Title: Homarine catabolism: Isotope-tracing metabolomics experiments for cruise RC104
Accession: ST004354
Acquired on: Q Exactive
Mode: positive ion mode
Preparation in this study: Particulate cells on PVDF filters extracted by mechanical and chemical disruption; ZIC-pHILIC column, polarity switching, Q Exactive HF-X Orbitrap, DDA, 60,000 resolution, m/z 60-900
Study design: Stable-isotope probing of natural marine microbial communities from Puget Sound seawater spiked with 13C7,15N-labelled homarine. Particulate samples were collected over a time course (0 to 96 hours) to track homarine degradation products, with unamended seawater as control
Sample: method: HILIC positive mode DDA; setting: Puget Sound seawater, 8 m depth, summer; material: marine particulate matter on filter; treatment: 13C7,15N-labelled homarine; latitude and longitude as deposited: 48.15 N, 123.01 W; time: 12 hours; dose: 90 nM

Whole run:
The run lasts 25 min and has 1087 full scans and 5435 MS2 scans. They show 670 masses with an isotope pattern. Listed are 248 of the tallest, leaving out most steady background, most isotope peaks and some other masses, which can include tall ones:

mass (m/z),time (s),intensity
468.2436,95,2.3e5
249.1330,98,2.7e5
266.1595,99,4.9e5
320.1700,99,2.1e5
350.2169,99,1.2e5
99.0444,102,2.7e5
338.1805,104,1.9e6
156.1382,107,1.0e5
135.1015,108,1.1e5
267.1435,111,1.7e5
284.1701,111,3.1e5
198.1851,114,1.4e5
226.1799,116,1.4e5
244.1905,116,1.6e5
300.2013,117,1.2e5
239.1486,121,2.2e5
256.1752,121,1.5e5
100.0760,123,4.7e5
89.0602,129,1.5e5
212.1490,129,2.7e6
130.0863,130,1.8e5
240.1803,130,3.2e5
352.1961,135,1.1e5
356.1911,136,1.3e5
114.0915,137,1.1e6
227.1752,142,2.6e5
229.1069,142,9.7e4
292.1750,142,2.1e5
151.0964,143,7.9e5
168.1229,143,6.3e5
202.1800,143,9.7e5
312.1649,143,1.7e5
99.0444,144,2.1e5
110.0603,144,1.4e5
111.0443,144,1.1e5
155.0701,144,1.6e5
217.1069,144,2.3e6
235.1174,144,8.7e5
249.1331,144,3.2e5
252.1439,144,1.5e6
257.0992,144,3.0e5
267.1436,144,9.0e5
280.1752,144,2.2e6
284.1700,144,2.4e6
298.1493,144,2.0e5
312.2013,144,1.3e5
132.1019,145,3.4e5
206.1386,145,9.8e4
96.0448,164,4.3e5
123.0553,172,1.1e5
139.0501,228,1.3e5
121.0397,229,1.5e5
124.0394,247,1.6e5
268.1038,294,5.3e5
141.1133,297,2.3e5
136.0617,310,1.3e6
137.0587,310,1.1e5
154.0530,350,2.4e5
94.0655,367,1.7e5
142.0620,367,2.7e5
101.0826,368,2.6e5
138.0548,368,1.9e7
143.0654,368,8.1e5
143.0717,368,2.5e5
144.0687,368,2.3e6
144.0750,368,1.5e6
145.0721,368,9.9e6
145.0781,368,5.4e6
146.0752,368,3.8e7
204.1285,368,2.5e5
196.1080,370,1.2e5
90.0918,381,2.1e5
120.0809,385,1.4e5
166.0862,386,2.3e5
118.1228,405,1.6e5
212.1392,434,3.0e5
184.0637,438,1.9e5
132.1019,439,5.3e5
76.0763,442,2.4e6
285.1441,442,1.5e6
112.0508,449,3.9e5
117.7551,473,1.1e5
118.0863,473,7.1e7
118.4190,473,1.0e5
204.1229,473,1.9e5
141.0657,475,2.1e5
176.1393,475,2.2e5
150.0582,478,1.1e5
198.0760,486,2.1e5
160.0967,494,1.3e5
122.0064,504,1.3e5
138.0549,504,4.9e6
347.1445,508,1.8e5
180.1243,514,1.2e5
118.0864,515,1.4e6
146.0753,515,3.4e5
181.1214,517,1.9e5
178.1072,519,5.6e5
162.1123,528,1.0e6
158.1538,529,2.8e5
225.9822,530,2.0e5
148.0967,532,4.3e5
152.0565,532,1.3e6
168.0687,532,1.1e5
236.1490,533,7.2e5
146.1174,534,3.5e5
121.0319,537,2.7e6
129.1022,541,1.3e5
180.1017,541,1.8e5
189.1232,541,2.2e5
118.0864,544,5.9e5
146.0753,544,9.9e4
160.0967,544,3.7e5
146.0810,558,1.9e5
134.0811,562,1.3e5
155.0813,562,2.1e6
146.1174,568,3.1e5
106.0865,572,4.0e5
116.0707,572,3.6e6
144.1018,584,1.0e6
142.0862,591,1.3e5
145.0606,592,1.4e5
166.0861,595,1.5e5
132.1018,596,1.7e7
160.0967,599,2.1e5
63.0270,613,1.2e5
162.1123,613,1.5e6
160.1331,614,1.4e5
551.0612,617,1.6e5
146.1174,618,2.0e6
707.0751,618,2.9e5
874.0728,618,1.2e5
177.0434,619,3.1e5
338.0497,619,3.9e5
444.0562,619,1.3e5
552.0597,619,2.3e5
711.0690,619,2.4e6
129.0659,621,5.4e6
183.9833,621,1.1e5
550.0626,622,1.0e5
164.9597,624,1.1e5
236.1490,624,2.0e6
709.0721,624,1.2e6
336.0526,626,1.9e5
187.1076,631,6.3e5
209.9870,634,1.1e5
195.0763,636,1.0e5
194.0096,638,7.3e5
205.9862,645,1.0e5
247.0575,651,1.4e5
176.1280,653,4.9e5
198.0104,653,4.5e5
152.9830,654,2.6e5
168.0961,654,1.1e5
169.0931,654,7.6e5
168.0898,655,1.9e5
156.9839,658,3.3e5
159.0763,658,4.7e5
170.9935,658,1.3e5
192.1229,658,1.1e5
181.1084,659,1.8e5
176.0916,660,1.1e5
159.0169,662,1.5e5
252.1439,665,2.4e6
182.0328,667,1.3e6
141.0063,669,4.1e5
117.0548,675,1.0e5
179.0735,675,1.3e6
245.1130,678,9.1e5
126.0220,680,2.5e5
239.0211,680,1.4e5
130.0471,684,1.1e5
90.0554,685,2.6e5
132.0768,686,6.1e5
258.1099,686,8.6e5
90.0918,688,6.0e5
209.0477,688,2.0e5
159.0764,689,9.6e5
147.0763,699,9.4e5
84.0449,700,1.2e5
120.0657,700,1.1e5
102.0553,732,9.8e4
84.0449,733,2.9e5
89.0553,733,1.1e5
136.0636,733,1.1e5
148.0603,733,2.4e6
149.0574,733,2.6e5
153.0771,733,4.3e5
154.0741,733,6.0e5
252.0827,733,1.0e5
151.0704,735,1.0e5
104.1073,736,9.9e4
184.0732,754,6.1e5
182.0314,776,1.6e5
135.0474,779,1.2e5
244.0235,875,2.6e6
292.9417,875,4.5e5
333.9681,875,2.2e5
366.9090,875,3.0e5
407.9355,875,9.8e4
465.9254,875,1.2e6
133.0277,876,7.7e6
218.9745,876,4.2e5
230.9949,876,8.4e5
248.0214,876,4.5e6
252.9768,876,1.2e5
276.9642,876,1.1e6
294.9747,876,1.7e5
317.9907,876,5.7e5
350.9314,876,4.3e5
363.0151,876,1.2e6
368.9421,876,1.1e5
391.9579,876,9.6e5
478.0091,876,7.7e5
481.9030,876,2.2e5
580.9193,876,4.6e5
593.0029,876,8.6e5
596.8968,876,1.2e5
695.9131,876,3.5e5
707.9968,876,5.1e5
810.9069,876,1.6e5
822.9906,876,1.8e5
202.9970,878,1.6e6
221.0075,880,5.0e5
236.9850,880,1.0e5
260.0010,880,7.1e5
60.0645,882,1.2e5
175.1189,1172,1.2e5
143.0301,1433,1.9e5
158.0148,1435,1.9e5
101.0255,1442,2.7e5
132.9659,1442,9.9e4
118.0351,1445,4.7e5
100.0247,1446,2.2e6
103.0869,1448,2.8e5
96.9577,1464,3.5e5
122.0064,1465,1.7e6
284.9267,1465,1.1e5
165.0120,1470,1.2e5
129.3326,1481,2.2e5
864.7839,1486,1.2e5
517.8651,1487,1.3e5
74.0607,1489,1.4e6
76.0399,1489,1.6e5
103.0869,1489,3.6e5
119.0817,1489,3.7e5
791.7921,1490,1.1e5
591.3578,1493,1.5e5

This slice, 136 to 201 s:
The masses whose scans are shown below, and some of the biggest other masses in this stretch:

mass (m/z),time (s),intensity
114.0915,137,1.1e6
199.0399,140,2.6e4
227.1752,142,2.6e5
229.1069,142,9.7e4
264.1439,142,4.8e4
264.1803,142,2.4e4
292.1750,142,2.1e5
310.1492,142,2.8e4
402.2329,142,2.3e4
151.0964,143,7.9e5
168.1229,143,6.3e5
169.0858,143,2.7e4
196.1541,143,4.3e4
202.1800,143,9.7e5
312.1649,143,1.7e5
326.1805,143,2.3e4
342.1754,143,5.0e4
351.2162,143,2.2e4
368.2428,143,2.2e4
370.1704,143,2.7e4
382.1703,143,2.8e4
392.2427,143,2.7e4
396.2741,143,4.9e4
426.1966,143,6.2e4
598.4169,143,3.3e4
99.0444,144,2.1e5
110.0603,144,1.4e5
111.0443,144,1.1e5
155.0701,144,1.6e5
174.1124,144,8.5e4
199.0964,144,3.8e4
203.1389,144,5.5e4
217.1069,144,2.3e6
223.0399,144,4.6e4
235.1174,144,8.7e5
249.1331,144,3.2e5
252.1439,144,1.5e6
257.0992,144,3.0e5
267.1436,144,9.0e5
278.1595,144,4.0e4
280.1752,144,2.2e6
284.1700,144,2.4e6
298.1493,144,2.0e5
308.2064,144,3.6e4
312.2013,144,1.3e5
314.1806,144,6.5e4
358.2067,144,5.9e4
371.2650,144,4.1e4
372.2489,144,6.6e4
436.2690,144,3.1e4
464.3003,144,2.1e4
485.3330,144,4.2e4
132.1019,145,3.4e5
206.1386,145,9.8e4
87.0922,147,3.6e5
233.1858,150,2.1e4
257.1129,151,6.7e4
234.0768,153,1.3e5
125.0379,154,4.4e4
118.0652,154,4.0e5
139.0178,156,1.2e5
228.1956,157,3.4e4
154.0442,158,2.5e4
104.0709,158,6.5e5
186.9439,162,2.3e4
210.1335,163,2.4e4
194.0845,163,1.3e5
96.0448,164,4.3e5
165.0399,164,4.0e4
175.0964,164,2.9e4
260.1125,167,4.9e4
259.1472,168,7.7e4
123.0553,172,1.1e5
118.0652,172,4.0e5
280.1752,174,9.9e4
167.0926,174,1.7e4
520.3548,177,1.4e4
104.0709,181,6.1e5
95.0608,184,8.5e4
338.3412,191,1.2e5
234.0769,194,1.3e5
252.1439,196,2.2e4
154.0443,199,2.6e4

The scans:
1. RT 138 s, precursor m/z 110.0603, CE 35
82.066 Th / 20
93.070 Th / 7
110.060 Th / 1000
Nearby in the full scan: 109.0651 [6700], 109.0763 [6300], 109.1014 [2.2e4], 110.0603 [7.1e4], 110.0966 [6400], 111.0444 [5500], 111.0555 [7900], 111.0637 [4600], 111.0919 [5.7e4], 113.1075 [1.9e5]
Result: Composition C6H8NO+; not identified further. A better scan would help confirm this.
Chance of each structure for C6H7NO [M+H]+: Cn1cccc1C=O: 0.12 | not listed: 0.88
Fragment ions: 110.060: C6H8NO+ (precursor) | 82.066: C5H8N+ loss of CO

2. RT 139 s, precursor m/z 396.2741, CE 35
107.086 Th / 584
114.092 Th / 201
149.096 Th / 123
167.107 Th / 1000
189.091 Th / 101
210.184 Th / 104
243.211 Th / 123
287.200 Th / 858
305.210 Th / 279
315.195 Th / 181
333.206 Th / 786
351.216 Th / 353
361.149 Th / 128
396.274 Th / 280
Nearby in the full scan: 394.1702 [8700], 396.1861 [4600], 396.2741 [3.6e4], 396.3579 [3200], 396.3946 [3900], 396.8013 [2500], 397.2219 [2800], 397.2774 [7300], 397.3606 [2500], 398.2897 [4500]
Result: Composition C22H38NO5+; not identified further.

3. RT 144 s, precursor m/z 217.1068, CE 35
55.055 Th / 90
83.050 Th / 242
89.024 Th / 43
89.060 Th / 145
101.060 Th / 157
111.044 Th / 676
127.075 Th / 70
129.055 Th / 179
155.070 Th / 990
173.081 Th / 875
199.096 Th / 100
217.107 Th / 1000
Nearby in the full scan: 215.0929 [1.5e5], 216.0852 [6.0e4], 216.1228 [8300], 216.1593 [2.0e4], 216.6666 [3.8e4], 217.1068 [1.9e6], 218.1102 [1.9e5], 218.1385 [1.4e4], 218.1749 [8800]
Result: [M+H]+ of C10H16O5; best candidate, uncertain: Lactone G (AA-DEG), O=C1CCCCC(=O)OCCOCCO1.
Chance of each structure for C10H16O5 [M+H]+: Lactone G (AA-DEG), O=C1CCCCC(=O)OCCOCCO1: 0.62 | not listed: 0.38
Fragment ions: 217.107: C10H17O5+ (precursor) | 199.096: C10H15O4+ loss of H2O | 173.081: C8H13O4+ loss of C2H4O | 155.070: C8H11O3+ loss of C2H6O2 | 129.055: C6H9O3+ loss of C4H8O2 | 127.075: C7H11O2+ loss of C3H6O3 | 111.044: C6H7O2+ | 101.060: C5H9O2+ | 89.060: C4H9O2+ | 89.024: C3H5O3+ | 83.050: C5H7O+ | 55.055: C4H7+

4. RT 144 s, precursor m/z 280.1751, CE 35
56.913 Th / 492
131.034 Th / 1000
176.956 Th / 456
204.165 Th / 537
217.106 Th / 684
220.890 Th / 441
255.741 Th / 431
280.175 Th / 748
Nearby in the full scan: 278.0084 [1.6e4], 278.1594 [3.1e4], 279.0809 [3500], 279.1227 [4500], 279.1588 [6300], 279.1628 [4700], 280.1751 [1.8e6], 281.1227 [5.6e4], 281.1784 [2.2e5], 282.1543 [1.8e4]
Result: Best ion formula, uncertain: C12H26NO6+. A better scan would help confirm this.

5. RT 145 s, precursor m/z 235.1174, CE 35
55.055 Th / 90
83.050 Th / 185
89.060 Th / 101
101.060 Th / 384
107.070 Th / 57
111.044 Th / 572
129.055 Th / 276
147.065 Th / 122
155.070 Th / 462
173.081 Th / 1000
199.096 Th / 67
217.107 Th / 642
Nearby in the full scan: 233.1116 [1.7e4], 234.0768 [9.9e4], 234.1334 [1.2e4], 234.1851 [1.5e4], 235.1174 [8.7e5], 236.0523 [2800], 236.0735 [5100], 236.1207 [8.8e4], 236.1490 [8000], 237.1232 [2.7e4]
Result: [M+H]+ of C10H18O6; best candidate, uncertain: 6-[2-(2-hydroxyethoxy)ethoxy]-6-oxohexanoic acid, O=C(O)CCCCC(=O)OCCOCCO.
Chance of each structure for C10H18O6 [M+H]+: 6-[2-(2-hydroxyethoxy)ethoxy]-6-oxohexanoic acid, O=C(O)CCCCC(=O)OCCOCCO: 0.53 | bis(2-hydroxyethyl) hexanedioate, O=C(CCCCC(=O)OCCO)OCCO: 0.18 | not listed: 0.29
Fragment ions: 217.107: C10H17O5+ loss of H2O | 199.096: C10H15O4+ loss of 2 H2O | 173.081: C8H13O4+ loss of C2H6O2 | 155.070: C8H11O3+ | 147.065: C6H11O4+ loss of C4H8O2 | 129.055: C6H9O3+ | 111.044: C6H7O2+ | 107.070: C4H11O3+ | 101.060: C5H9O2+ | 89.060: C4H9O2+ | 83.050: C5H7O+ | 55.055: C4H7+

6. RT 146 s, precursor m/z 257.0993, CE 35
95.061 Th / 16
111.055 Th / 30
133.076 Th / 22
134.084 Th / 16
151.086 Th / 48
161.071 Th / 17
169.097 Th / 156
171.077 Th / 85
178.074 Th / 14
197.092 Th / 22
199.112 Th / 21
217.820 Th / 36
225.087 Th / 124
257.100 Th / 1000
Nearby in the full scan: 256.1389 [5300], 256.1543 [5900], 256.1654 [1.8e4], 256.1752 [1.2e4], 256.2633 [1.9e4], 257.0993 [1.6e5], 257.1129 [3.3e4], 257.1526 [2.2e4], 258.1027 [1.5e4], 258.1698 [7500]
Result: Elutes with scan 5, and together they fit one molecule, C10H18O6, as [M+H]+ there and [M+Na]+ here. So this ion is probably C10H18NaO6+.

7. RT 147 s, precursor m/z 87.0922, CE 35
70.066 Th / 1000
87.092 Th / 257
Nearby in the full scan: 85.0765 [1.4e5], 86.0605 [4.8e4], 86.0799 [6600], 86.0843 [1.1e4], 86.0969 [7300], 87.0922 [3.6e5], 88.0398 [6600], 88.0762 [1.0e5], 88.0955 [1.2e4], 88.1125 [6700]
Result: Likely formula C4H10N2 ([M+H]+, ion C4H11N2+).
Chance of each structure for C4H10N2 [M+H]+: 2-methylprop-1-ene-1,1-diamine, CC(C)=C(N)N: 0.11 | 1-imino-2-methylpropan-2-amine, CC(C)(N)C=N: 0.04 | but-3-ene-1,1-diamine, C=CCC(N)N: 0.04 | 2-(methylideneamino)propan-2-amine, C=NC(C)(C)N: 0.04 | pyrrolidin-3-amine, NC1CCNC1: 0.03 | not listed: 0.74
Fragment ions: 87.092: C4H11N2+ (precursor) | 70.066: C4H8N+ loss of NH3

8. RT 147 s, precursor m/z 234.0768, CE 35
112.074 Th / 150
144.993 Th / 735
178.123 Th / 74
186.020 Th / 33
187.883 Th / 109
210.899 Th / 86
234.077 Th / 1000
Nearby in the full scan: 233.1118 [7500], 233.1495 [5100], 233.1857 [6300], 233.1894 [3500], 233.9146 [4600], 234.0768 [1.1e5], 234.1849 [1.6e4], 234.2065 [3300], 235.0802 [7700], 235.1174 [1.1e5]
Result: [M+Na]+ of C7H17NO4S; best candidate, uncertain: C[N+](C)(CCO)CCCS(=O)(=O)[O-].
Chance of each structure for C7H17NO4S [M+Na]+: C[N+](C)(CCO)CCCS(=O)(=O)[O-]: 0.54 | not listed: 0.46
Fragment ions: 234.077: C7H17NNaO4S+ (precursor) | 144.993: C3H6NaO3S+ loss of C4H11NO | 112.074: C4H11NNaO+

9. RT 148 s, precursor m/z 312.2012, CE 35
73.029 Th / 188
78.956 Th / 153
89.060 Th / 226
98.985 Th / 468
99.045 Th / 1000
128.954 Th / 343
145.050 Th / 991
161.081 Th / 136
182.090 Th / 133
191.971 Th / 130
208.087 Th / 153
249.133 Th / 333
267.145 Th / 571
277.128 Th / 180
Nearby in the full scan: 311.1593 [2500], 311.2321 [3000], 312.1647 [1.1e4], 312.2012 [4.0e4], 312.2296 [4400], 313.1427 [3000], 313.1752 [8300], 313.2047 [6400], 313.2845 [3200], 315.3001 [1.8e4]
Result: Likely formula C13H26O7 ([M+NH4]+, ion C13H30NO7+). Likely class: Carboxylic acids and derivatives. A better scan would help confirm this.
Chance of each structure for C13H26O7 [M+NH4]+: CCOC(=O)CCOCCOCCOCCOCCO: 0.28 | CCOCCOCCOCCOCCOCCC(=O)O: 0.20 | not listed: 0.52
Fragment ions: 267.145: C11H23O7+ loss of C2H7N | 249.133: C11H21O6+ | 161.081: C7H13O4+ | 145.050: C6H9O4+ | 99.045: C5H7O2+ | 89.060: C4H9O2+ | 73.029: C3H5O2+

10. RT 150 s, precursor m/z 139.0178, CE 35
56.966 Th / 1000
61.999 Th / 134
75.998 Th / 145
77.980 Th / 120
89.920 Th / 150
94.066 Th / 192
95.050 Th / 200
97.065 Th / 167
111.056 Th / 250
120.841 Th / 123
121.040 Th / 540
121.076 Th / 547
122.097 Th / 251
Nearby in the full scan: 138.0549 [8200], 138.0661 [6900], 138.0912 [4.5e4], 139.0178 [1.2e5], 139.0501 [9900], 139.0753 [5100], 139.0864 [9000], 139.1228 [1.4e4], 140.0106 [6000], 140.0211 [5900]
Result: Likely calcium adduct ion: CaC4H7N2O+. A better scan would help confirm this.

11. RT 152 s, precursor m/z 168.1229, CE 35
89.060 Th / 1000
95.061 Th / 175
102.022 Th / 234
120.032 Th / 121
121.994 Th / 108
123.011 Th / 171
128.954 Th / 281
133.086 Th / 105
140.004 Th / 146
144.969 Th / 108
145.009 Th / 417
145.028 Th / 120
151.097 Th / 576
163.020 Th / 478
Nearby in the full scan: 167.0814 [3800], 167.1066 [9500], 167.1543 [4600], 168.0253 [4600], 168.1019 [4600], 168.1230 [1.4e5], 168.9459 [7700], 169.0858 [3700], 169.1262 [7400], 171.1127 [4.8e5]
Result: Likely Triethylene glycol, OCCOCCOCCO (C6H14O4, [M+NH4]+).

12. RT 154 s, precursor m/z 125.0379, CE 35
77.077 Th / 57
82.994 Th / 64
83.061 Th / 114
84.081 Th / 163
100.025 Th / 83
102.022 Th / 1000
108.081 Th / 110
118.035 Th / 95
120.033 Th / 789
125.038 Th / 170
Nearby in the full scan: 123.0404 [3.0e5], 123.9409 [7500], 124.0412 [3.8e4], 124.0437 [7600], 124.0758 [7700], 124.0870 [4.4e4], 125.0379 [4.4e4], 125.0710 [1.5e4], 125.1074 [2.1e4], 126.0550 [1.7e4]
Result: No annotation. The spectrum may be mixed.

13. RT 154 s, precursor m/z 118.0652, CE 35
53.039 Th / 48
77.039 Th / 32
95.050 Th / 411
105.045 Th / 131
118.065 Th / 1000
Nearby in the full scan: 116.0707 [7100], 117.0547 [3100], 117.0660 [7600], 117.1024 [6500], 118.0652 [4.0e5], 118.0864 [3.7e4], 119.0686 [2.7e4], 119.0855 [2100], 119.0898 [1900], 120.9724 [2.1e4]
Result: Best ion formula, uncertain: C8H8N+.

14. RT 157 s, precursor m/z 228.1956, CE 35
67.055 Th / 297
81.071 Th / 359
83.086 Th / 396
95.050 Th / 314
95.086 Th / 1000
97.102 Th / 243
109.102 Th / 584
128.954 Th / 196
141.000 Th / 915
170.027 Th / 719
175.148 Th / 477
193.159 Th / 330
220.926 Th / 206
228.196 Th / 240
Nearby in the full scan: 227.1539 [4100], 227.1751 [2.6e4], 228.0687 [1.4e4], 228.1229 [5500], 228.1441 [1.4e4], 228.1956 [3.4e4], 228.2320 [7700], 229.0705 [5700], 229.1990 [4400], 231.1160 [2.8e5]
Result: Likely formula C13H25NO2 ([M+H]+, ion C13H26NO2+). The spectrum may be mixed.
Chance of each structure for C13H25NO2 [M+H]+: 13-aminotridec-8-enoic acid, NCCCCC=CCCCCCCC(=O)O: 0.33 | not listed: 0.67
Fragment ions: 228.196: C13H26NO2+ (precursor) | 193.159: C13H21O+ loss of H2O + NH3 | 175.148: C13H19+ loss of 2 H2O + NH3 | 109.102: C8H13+ | 97.102: C7H13+ | 95.086: C7H11+ | 95.050: C6H7O+ | 83.086: C6H11+ | 81.071: C6H9+ | 67.055: C5H7+

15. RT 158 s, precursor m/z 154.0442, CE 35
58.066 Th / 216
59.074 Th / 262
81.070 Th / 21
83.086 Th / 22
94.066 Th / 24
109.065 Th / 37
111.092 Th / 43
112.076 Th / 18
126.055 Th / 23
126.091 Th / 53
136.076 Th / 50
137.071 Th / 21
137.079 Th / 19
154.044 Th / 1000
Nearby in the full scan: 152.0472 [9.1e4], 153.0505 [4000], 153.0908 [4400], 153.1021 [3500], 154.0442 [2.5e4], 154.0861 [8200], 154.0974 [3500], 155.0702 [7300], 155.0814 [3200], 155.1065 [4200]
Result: By mass alone: 109.065 C7H9O+, 94.066 C6H8N+, 81.070 C6H9+.

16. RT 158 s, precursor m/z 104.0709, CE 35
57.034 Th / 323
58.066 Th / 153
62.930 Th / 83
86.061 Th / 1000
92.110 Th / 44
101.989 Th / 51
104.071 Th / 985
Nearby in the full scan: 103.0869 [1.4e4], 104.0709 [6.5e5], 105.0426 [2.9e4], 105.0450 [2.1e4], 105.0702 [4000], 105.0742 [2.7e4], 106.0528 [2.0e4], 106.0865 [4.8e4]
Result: Likely 3-aminoisobutanoic acid, CC(CN)C(=O)O (C4H9NO2, [M+H]+).
Chance of each structure for C4H9NO2 [M+H]+: 3-aminoisobutanoic acid, CC(CN)C(=O)O: 0.80 | not listed: 0.20
Fragment ions: 104.071: C4H10NO2+ (precursor) | 86.061: C4H8NO+ loss of H2O | 58.066: C3H8N+ loss of CH2O2 | 57.034: C3H5O+ loss of CH5NO

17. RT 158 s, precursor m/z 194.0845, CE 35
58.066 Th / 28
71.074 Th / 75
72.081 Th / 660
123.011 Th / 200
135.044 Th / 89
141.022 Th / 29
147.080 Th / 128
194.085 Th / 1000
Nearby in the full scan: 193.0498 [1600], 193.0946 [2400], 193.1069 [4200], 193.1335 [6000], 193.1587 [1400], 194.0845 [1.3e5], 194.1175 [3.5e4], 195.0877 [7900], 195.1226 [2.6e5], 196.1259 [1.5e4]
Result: Best ion formula, uncertain: C7H16NO3S+.
Fragment ions: 194.085: C7H16NO3S+ (precursor) | 123.011: C3H7O3S+ loss of C4H9N | 72.081: C4H10N+ | 58.066: C3H8N+

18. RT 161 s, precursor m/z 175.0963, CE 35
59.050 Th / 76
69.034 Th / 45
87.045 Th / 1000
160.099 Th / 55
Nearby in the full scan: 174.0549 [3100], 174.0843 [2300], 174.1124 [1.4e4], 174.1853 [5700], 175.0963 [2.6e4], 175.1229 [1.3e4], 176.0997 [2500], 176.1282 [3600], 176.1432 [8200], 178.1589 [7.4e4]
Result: Likely formula C8H14O4 ([M+H]+, ion C8H15O4+).
Fragment ions: 87.045: C4H7O2+ loss of C4H8O2 | 69.034: C4H5O+ | 59.050: C3H7O+

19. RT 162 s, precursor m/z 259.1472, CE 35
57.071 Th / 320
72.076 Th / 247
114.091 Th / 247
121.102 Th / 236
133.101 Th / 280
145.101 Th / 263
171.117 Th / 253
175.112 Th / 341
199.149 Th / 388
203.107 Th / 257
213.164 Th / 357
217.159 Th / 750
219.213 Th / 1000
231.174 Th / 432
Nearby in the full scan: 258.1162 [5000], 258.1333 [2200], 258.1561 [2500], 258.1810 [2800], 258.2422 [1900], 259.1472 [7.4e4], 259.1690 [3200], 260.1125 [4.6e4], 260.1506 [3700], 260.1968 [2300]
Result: By mass alone: 145.101 C11H13+, 133.101 C10H13+, 121.102 C9H13+, 114.091 C6H12NO+.

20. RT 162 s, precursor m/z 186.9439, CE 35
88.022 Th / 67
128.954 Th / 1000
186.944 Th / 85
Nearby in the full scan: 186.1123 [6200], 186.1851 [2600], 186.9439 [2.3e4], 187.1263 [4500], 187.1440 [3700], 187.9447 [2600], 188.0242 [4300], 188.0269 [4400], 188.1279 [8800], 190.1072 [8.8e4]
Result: Likely inorganic or metal-containing ion.

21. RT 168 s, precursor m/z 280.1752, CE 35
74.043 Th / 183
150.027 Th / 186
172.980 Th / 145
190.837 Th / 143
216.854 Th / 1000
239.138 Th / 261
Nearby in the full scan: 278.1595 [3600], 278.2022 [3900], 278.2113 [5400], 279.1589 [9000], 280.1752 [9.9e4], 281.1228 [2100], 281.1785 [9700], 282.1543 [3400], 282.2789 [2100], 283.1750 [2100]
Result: Best ion formula, uncertain: C12H26NO6+. A better scan would help confirm this. Some main peaks are unassigned, so the spectrum may be mixed.

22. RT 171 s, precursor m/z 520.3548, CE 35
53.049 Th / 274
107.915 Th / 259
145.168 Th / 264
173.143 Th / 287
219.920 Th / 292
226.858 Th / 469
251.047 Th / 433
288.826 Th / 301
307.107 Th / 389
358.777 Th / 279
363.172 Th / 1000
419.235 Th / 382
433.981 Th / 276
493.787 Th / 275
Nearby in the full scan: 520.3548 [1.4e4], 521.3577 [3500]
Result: Best ion formula, uncertain: C30H51NO4P+. A better scan would help confirm this. Some main peaks are unassigned, so the spectrum may be mixed.

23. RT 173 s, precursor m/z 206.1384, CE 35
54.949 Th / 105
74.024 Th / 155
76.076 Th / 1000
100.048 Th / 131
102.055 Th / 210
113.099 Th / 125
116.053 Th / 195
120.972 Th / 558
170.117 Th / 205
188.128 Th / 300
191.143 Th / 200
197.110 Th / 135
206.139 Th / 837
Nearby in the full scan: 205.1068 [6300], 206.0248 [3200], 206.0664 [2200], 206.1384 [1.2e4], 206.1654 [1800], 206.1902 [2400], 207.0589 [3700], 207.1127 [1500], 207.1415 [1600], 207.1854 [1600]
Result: Best ion formula, uncertain: C9H20NO4+. This ion alone may not settle the call.
Fragment ions: 206.139: C9H20NO4+ (precursor) | 188.128: C9H18NO3+ loss of H2O | 170.117: C9H16NO2+ loss of 2 H2O | 102.055: C4H8NO2+ | 76.076: C3H10NO+ | 74.024: C2H4NO2+

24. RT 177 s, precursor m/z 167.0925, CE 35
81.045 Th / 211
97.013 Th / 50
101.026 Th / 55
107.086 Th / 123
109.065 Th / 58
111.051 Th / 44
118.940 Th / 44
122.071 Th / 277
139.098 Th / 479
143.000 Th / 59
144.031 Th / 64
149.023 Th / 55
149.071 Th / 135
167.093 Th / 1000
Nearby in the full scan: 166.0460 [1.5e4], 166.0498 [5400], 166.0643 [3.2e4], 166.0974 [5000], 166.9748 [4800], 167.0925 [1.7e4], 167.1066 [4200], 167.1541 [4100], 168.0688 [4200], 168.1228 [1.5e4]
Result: [M+H]+ of C7H10N4O; best candidate, uncertain: 4-amino-5-formamidomethyl-2-methylpyrimidine, Cc1ncc(CNC=O)c(N)n1. The spectrum may be mixed.
Chance of each structure for C7H10N4O [M+H]+: 4-amino-5-formamidomethyl-2-methylpyrimidine, Cc1ncc(CNC=O)c(N)n1: 0.61 | N-[(Z)-3-(2-amino-1H-imidazol-5-yl)prop-2-enyl]formamide, Nc1ncc(C=CCNC=O)[nH]1: 0.03 | not listed: 0.36
Fragment ions: 167.093: C7H11N4O+ (precursor) | 139.098: C6H11N4+ loss of CO | 122.071: C6H8N3+ loss of CH3NO | 81.045: C4H5N2+ loss of C3H6N2O

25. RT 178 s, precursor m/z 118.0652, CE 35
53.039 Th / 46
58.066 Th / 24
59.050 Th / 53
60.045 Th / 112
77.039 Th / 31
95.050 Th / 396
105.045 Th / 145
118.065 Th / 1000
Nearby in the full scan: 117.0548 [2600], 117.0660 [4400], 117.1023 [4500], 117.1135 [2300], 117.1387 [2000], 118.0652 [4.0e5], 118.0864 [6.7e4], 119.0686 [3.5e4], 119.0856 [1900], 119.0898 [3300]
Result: Best ion formula, uncertain: C8H8N+.

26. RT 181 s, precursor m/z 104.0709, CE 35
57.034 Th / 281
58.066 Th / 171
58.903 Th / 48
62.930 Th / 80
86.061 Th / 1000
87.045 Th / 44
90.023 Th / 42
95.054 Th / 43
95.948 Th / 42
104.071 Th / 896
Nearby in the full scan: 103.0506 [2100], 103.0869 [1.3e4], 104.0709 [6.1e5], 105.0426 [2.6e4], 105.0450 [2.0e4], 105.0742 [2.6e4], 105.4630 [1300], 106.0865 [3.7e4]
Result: Likely 3-aminoisobutanoic acid, CC(CN)C(=O)O (C4H9NO2, [M+H]+).
Chance of each structure for C4H9NO2 [M+H]+: 3-aminoisobutanoic acid, CC(CN)C(=O)O: 0.79 | not listed: 0.21
Fragment ions: 104.071: C4H10NO2+ (precursor) | 87.045: C4H7O2+ loss of NH3 | 86.061: C4H8NO+ loss of H2O | 58.066: C3H8N+ loss of CH2O2 | 57.034: C3H5O+ loss of CH5NO

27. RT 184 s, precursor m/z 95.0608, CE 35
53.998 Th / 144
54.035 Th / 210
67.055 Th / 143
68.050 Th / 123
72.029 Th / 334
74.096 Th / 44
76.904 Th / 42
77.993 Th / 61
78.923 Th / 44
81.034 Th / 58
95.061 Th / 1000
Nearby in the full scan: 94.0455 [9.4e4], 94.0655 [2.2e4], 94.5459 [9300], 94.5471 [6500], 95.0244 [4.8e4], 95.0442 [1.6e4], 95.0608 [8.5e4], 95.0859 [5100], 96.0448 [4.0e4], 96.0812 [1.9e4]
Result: Precursor loses HCN to 68.050. By mass alone: 67.055 C5H7+.

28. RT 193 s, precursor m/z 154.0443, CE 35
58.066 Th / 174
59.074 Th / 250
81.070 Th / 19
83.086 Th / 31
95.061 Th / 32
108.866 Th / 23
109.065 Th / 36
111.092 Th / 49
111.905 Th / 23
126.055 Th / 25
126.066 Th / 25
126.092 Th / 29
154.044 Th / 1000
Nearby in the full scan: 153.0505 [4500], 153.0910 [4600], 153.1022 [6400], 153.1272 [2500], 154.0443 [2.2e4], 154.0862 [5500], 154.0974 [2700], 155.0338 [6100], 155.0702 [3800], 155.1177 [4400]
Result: By mass alone: 109.065 C7H9O+, 95.061 C5H7N2+, 81.070 C6H9+.

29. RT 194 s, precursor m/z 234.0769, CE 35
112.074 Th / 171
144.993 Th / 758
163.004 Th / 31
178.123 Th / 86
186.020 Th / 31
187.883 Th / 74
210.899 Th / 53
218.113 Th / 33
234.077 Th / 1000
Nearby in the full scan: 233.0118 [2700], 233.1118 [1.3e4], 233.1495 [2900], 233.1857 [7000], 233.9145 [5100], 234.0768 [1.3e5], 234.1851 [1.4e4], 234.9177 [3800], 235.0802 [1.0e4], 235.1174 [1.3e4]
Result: [M+Na]+ of C7H17NO4S; best candidate, uncertain: C[N+](C)(CCO)CCCS(=O)(=O)[O-]. Likely class: Organic sulfonic acids and derivatives.
Chance of each structure for C7H17NO4S [M+Na]+: C[N+](C)(CCO)CCCS(=O)(=O)[O-]: 0.54 | not listed: 0.46
Fragment ions: 234.077: C7H17NNaO4S+ (precursor) | 163.004: C3H8NaO4S+ loss of C4H9N | 144.993: C3H6NaO3S+ loss of C4H11NO | 112.074: C4H11NNaO+

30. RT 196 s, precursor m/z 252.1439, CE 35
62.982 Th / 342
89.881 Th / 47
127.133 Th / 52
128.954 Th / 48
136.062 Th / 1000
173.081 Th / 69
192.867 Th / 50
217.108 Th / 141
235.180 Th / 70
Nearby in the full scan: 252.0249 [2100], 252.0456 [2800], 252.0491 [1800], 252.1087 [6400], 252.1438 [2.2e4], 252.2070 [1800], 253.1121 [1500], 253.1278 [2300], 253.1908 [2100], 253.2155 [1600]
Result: Composition C10H22NO6+; not identified further. A better scan would help confirm this.

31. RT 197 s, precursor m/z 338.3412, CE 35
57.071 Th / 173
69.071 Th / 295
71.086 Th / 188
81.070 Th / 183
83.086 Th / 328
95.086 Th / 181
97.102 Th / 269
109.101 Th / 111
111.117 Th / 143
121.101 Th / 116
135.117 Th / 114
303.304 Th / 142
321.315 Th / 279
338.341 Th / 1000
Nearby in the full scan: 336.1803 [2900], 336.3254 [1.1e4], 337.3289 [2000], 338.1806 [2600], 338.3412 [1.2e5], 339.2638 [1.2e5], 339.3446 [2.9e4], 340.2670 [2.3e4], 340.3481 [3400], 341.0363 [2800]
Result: Likely the lipid FA 22:1 amide (C22H43NO, [M+H]+).
Fragment ions: 338.341: C22H44NO+ (precursor) | 135.117: C10H15+ | 121.101: C9H13+ | 111.117: C8H15+ | 109.101: C8H13+ | 97.102: C7H13+ | 95.086: C7H11+ | 83.086: C6H11+ | 81.070: C6H9+ | 71.086: C5H11+ | 69.071: C5H9+ | 57.071: C4H9+

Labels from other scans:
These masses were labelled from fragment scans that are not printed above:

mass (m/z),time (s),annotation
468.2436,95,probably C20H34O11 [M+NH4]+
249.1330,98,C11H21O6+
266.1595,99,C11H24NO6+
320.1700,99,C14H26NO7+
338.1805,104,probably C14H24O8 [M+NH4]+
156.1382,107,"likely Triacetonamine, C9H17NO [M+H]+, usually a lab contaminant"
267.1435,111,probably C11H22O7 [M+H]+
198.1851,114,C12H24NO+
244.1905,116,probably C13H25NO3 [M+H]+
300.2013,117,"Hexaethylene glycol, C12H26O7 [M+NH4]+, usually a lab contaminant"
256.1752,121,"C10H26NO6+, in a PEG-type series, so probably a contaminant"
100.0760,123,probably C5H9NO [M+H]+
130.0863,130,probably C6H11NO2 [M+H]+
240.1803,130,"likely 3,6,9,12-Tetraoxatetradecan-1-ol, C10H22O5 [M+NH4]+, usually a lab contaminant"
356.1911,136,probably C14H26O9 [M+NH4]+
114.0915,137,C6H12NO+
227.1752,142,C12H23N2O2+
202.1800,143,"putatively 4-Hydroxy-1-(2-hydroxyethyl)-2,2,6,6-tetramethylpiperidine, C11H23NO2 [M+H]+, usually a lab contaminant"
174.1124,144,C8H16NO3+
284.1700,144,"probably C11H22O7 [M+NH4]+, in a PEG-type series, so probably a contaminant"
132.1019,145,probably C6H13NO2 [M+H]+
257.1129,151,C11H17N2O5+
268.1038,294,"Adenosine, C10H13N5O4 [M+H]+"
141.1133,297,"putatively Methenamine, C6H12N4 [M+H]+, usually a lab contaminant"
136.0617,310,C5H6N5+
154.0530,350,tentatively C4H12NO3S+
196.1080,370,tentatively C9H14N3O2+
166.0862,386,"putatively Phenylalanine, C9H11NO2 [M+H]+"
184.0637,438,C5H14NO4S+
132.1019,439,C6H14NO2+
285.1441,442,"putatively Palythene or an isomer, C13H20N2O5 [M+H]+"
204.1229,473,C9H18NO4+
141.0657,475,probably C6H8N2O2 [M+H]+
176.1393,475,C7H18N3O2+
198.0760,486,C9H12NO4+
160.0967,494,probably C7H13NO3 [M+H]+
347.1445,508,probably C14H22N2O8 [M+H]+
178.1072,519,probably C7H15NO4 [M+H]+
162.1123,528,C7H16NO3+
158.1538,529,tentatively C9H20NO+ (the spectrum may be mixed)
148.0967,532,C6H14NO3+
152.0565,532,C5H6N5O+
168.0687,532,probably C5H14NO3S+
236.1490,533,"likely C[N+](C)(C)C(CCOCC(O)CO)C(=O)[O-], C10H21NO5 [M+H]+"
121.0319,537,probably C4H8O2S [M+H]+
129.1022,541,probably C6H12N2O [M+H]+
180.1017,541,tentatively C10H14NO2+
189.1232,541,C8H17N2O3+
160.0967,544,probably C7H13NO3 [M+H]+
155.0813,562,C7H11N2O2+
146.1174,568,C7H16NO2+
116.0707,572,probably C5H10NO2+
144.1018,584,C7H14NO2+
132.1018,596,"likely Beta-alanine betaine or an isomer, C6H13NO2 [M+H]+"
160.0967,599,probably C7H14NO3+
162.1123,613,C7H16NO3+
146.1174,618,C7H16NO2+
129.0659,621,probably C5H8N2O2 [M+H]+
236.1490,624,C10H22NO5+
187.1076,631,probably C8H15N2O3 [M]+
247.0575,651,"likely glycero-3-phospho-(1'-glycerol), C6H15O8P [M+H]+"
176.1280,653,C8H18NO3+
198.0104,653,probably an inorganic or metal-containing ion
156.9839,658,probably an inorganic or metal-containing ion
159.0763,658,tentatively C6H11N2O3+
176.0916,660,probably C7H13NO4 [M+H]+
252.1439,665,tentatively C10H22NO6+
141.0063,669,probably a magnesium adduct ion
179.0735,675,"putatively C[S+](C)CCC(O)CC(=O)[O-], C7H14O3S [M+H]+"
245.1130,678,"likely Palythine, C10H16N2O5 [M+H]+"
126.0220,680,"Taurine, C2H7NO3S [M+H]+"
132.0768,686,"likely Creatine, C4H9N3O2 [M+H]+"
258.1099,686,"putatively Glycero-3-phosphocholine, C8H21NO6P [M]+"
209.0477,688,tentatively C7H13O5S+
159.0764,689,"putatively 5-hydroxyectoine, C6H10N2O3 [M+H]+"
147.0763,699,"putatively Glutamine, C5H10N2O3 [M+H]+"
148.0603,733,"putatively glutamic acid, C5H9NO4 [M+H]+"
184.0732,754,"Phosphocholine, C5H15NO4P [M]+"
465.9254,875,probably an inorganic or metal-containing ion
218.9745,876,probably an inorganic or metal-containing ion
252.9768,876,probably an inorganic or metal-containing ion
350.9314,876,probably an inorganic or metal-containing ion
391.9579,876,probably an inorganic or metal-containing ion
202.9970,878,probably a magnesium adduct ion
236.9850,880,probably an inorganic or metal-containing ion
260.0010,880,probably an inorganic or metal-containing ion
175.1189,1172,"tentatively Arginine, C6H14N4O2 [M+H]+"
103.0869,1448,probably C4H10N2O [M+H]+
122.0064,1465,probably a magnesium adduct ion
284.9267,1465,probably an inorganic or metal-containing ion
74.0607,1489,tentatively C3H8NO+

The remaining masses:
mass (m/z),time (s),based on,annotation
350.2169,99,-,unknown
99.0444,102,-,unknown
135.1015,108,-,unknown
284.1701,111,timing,probably [M+NH4]+ of the molecule that gives 267.1435 (C11H22O7)
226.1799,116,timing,probably [M+H-H2O]+ of the molecule that gives 244.1905 (C13H25NO3)
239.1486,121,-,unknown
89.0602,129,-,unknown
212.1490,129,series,"probably an ethoxylated polymer, in a series 44.026 Da apart in neutral mass"
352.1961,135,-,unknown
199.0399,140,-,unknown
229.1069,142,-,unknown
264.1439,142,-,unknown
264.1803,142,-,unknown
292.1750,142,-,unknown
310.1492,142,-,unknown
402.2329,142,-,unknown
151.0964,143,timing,"probably [M+H]+ of the molecule that gives 168.1229 (likely Triethylene glycol), usually a lab contaminant"
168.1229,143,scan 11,"likely Triethylene glycol, C6H14O4 [M+NH4]+, usually a lab contaminant"
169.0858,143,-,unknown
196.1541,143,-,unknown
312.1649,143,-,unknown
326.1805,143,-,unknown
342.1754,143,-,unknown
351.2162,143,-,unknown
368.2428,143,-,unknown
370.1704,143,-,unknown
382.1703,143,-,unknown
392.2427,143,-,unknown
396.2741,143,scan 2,probably C22H38NO5+
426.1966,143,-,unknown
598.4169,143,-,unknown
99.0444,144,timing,probably an in-source fragment of the molecule that gives 312.2013 (C13H26O7)
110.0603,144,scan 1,probably C6H8NO+
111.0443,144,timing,"probably an in-source fragment of the molecule that gives 217.1069 (tentatively Lactone G (AA-DEG)), usually a lab contaminant"
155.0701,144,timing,"probably an in-source fragment of the molecule that gives 217.1069 (tentatively Lactone G (AA-DEG)), usually a lab contaminant"
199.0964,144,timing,"probably [M+H-H2O]+ of the molecule that gives 217.1069 (tentatively Lactone G (AA-DEG)), usually a lab contaminant"
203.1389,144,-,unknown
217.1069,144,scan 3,"tentatively Lactone G (AA-DEG), C10H16O5 [M+H]+, usually a lab contaminant"
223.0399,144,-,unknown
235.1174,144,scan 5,"tentatively 6-[2-(2-hydroxyethoxy)ethoxy]-6-oxohexanoic acid, C10H18O6 [M+H]+, usually a lab contaminant"
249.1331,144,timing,"probably [M+H-H2O]+ of the molecule that gives 284.1700 (C11H22O7), in a PEG-type series, so probably a contaminant"
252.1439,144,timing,"probably [M+NH4]+ of the molecule that gives 235.1174 (C10H18O6), usually a lab contaminant"
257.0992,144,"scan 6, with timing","probably [M+Na]+ of the molecule that gives 235.1174 (C10H18O6), usually a lab contaminant"
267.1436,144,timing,"probably [M+H]+ of the molecule that gives 284.1700 (C11H22O7), in a PEG-type series, so probably a contaminant"
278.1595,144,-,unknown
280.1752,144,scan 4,tentatively C12H26NO6+
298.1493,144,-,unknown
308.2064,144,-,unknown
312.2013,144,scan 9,probably C13H26O7 [M+NH4]+
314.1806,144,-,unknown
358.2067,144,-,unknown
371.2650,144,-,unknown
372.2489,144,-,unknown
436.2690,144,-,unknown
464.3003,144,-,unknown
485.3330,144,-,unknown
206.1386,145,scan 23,tentatively C9H20NO4+
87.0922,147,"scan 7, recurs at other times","probably C4H10N2 [M+H]+ (perhaps background, or a peak's tail)"
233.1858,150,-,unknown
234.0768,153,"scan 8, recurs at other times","tentatively C[N+](C)(CCO)CCCS(=O)(=O)[O-], C7H17NO4S [M+Na]+, usually a lab contaminant (perhaps background, or a peak's tail)"
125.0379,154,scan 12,unknown
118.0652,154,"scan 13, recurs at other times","tentatively C8H8N+ (perhaps background, or a peak's tail)"
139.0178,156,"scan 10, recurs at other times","probably a calcium adduct ion (perhaps background, or a peak's tail)"
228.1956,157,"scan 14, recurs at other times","probably C13H25NO2 [M+H]+ (the spectrum may be mixed) (perhaps background, or a peak's tail)"
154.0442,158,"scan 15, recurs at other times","unknown (perhaps background, or a peak's tail)"
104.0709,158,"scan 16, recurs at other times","likely 3-aminoisobutanoic acid, C4H9NO2 [M+H]+ (perhaps background, or a peak's tail)"
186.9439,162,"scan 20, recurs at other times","probably an inorganic or metal-containing ion (perhaps background, or a peak's tail)"
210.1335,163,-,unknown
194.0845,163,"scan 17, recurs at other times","tentatively C7H16NO3S+ (perhaps background, or a peak's tail)"
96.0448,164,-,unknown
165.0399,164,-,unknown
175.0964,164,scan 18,probably C8H14O4 [M+H]+
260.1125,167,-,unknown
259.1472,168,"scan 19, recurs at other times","unknown (perhaps background, or a peak's tail)"
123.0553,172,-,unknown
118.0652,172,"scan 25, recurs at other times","tentatively C8H8N+ (perhaps background, or a peak's tail)"
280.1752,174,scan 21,tentatively C12H26NO6+ (the spectrum may be mixed)
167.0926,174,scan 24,"tentatively 4-amino-5-formamidomethyl-2-methylpyrimidine, C7H10N4O [M+H]+ (the spectrum may be mixed)"
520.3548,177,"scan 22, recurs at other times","tentatively C30H51NO4P+ (the spectrum may be mixed) (perhaps background, or a peak's tail)"
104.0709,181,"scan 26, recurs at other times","likely 3-aminoisobutanoic acid, C4H9NO2 [M+H]+ (perhaps background, or a peak's tail)"
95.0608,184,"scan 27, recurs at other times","unknown (perhaps background, or a peak's tail)"
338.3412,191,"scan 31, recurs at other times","likely FA 22:1 amide, C22H43NO [M+H]+, usually a lab contaminant (perhaps background, or a peak's tail)"
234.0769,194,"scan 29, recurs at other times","tentatively C[N+](C)(CCO)CCCS(=O)(=O)[O-], C7H17NO4S [M+Na]+, usually a lab contaminant (perhaps background, or a peak's tail)"
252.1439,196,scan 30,probably C10H22NO6+
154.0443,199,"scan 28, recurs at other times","unknown (perhaps background, or a peak's tail)"
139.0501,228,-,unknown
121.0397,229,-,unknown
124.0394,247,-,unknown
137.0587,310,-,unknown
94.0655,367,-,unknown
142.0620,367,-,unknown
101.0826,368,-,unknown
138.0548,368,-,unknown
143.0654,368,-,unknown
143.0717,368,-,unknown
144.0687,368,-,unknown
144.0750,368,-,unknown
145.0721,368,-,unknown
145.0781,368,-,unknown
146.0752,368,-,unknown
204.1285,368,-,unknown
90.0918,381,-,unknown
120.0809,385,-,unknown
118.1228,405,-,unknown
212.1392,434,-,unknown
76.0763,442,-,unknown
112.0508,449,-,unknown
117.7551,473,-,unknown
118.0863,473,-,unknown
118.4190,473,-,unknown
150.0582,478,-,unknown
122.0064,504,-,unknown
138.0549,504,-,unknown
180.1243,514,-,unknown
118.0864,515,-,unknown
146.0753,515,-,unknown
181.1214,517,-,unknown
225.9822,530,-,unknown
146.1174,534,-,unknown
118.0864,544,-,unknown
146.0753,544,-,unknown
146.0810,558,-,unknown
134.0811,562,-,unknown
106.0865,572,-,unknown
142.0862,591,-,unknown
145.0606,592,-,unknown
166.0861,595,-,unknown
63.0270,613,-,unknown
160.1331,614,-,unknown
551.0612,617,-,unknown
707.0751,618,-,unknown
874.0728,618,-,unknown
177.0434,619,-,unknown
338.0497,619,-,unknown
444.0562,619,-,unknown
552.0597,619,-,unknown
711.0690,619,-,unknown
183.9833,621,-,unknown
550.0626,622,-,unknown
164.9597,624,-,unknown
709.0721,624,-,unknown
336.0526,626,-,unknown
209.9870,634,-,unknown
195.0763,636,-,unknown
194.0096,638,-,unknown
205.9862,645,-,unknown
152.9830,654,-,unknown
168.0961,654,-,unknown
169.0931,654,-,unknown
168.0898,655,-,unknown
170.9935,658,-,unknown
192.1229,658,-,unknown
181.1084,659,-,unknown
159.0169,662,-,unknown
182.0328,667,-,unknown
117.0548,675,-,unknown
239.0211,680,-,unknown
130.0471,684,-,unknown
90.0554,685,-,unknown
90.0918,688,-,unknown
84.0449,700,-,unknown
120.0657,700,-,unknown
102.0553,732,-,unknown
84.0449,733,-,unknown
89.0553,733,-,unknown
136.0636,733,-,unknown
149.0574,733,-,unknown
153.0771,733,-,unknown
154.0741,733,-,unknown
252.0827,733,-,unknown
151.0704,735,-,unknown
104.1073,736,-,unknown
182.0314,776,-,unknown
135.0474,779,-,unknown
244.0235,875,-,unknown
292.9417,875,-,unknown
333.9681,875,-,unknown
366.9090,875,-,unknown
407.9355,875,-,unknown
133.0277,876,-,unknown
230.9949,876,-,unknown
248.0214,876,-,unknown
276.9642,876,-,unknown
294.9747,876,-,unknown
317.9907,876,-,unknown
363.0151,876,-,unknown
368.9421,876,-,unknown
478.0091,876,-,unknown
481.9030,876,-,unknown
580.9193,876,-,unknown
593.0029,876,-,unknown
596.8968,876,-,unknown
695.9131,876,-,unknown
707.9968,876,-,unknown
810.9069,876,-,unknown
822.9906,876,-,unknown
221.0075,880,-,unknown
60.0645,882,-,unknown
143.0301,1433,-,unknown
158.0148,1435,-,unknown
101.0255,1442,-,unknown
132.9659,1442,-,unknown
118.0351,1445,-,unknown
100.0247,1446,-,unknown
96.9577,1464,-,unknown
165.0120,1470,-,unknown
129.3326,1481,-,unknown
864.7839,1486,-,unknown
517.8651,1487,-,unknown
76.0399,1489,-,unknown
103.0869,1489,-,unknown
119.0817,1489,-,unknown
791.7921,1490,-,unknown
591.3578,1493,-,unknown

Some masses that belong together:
- At 111 s, 2 masses probably come from one molecule, C11H22O7: 267.1435 [M+H]+ and 284.1701 [M+NH4]+.
- At 116 s, 2 masses probably come from one molecule, C13H25NO3: 244.1905 [M+H]+ and 226.1799 [M+H-H2O]+.
- At 143 s, 2 masses probably come from one molecule, likely Triethylene glycol (C6H14O4), usually a lab contaminant: 168.1229 [M+NH4]+ and 151.0964 [M+H]+.
- At 144 s, 4 masses probably come from one molecule, tentatively Lactone G (AA-DEG) (C10H16O5), usually a lab contaminant: 217.1069 [M+H]+, 199.0964 [M+H-H2O]+, 111.0443 fragment and 155.0701 fragment.
- At 144 s, 3 masses probably come from one molecule, tentatively 6-[2-(2-hydroxyethoxy)ethoxy]-6-oxohexanoic acid (C10H18O6), usually a lab contaminant: 235.1174 [M+H]+, 257.0992 [M+Na]+ and 252.1439 [M+NH4]+.
- At 144 s, 2 masses probably come from one molecule, C13H26O7: 312.2013 [M+NH4]+ and 99.0444 fragment.
- At 144 s, 3 masses probably come from one molecule, C11H22O7, in a PEG-type series, so probably a contaminant: 284.1700 [M+NH4]+, 267.1436 [M+H]+ and 249.1331 [M+H-H2O]+.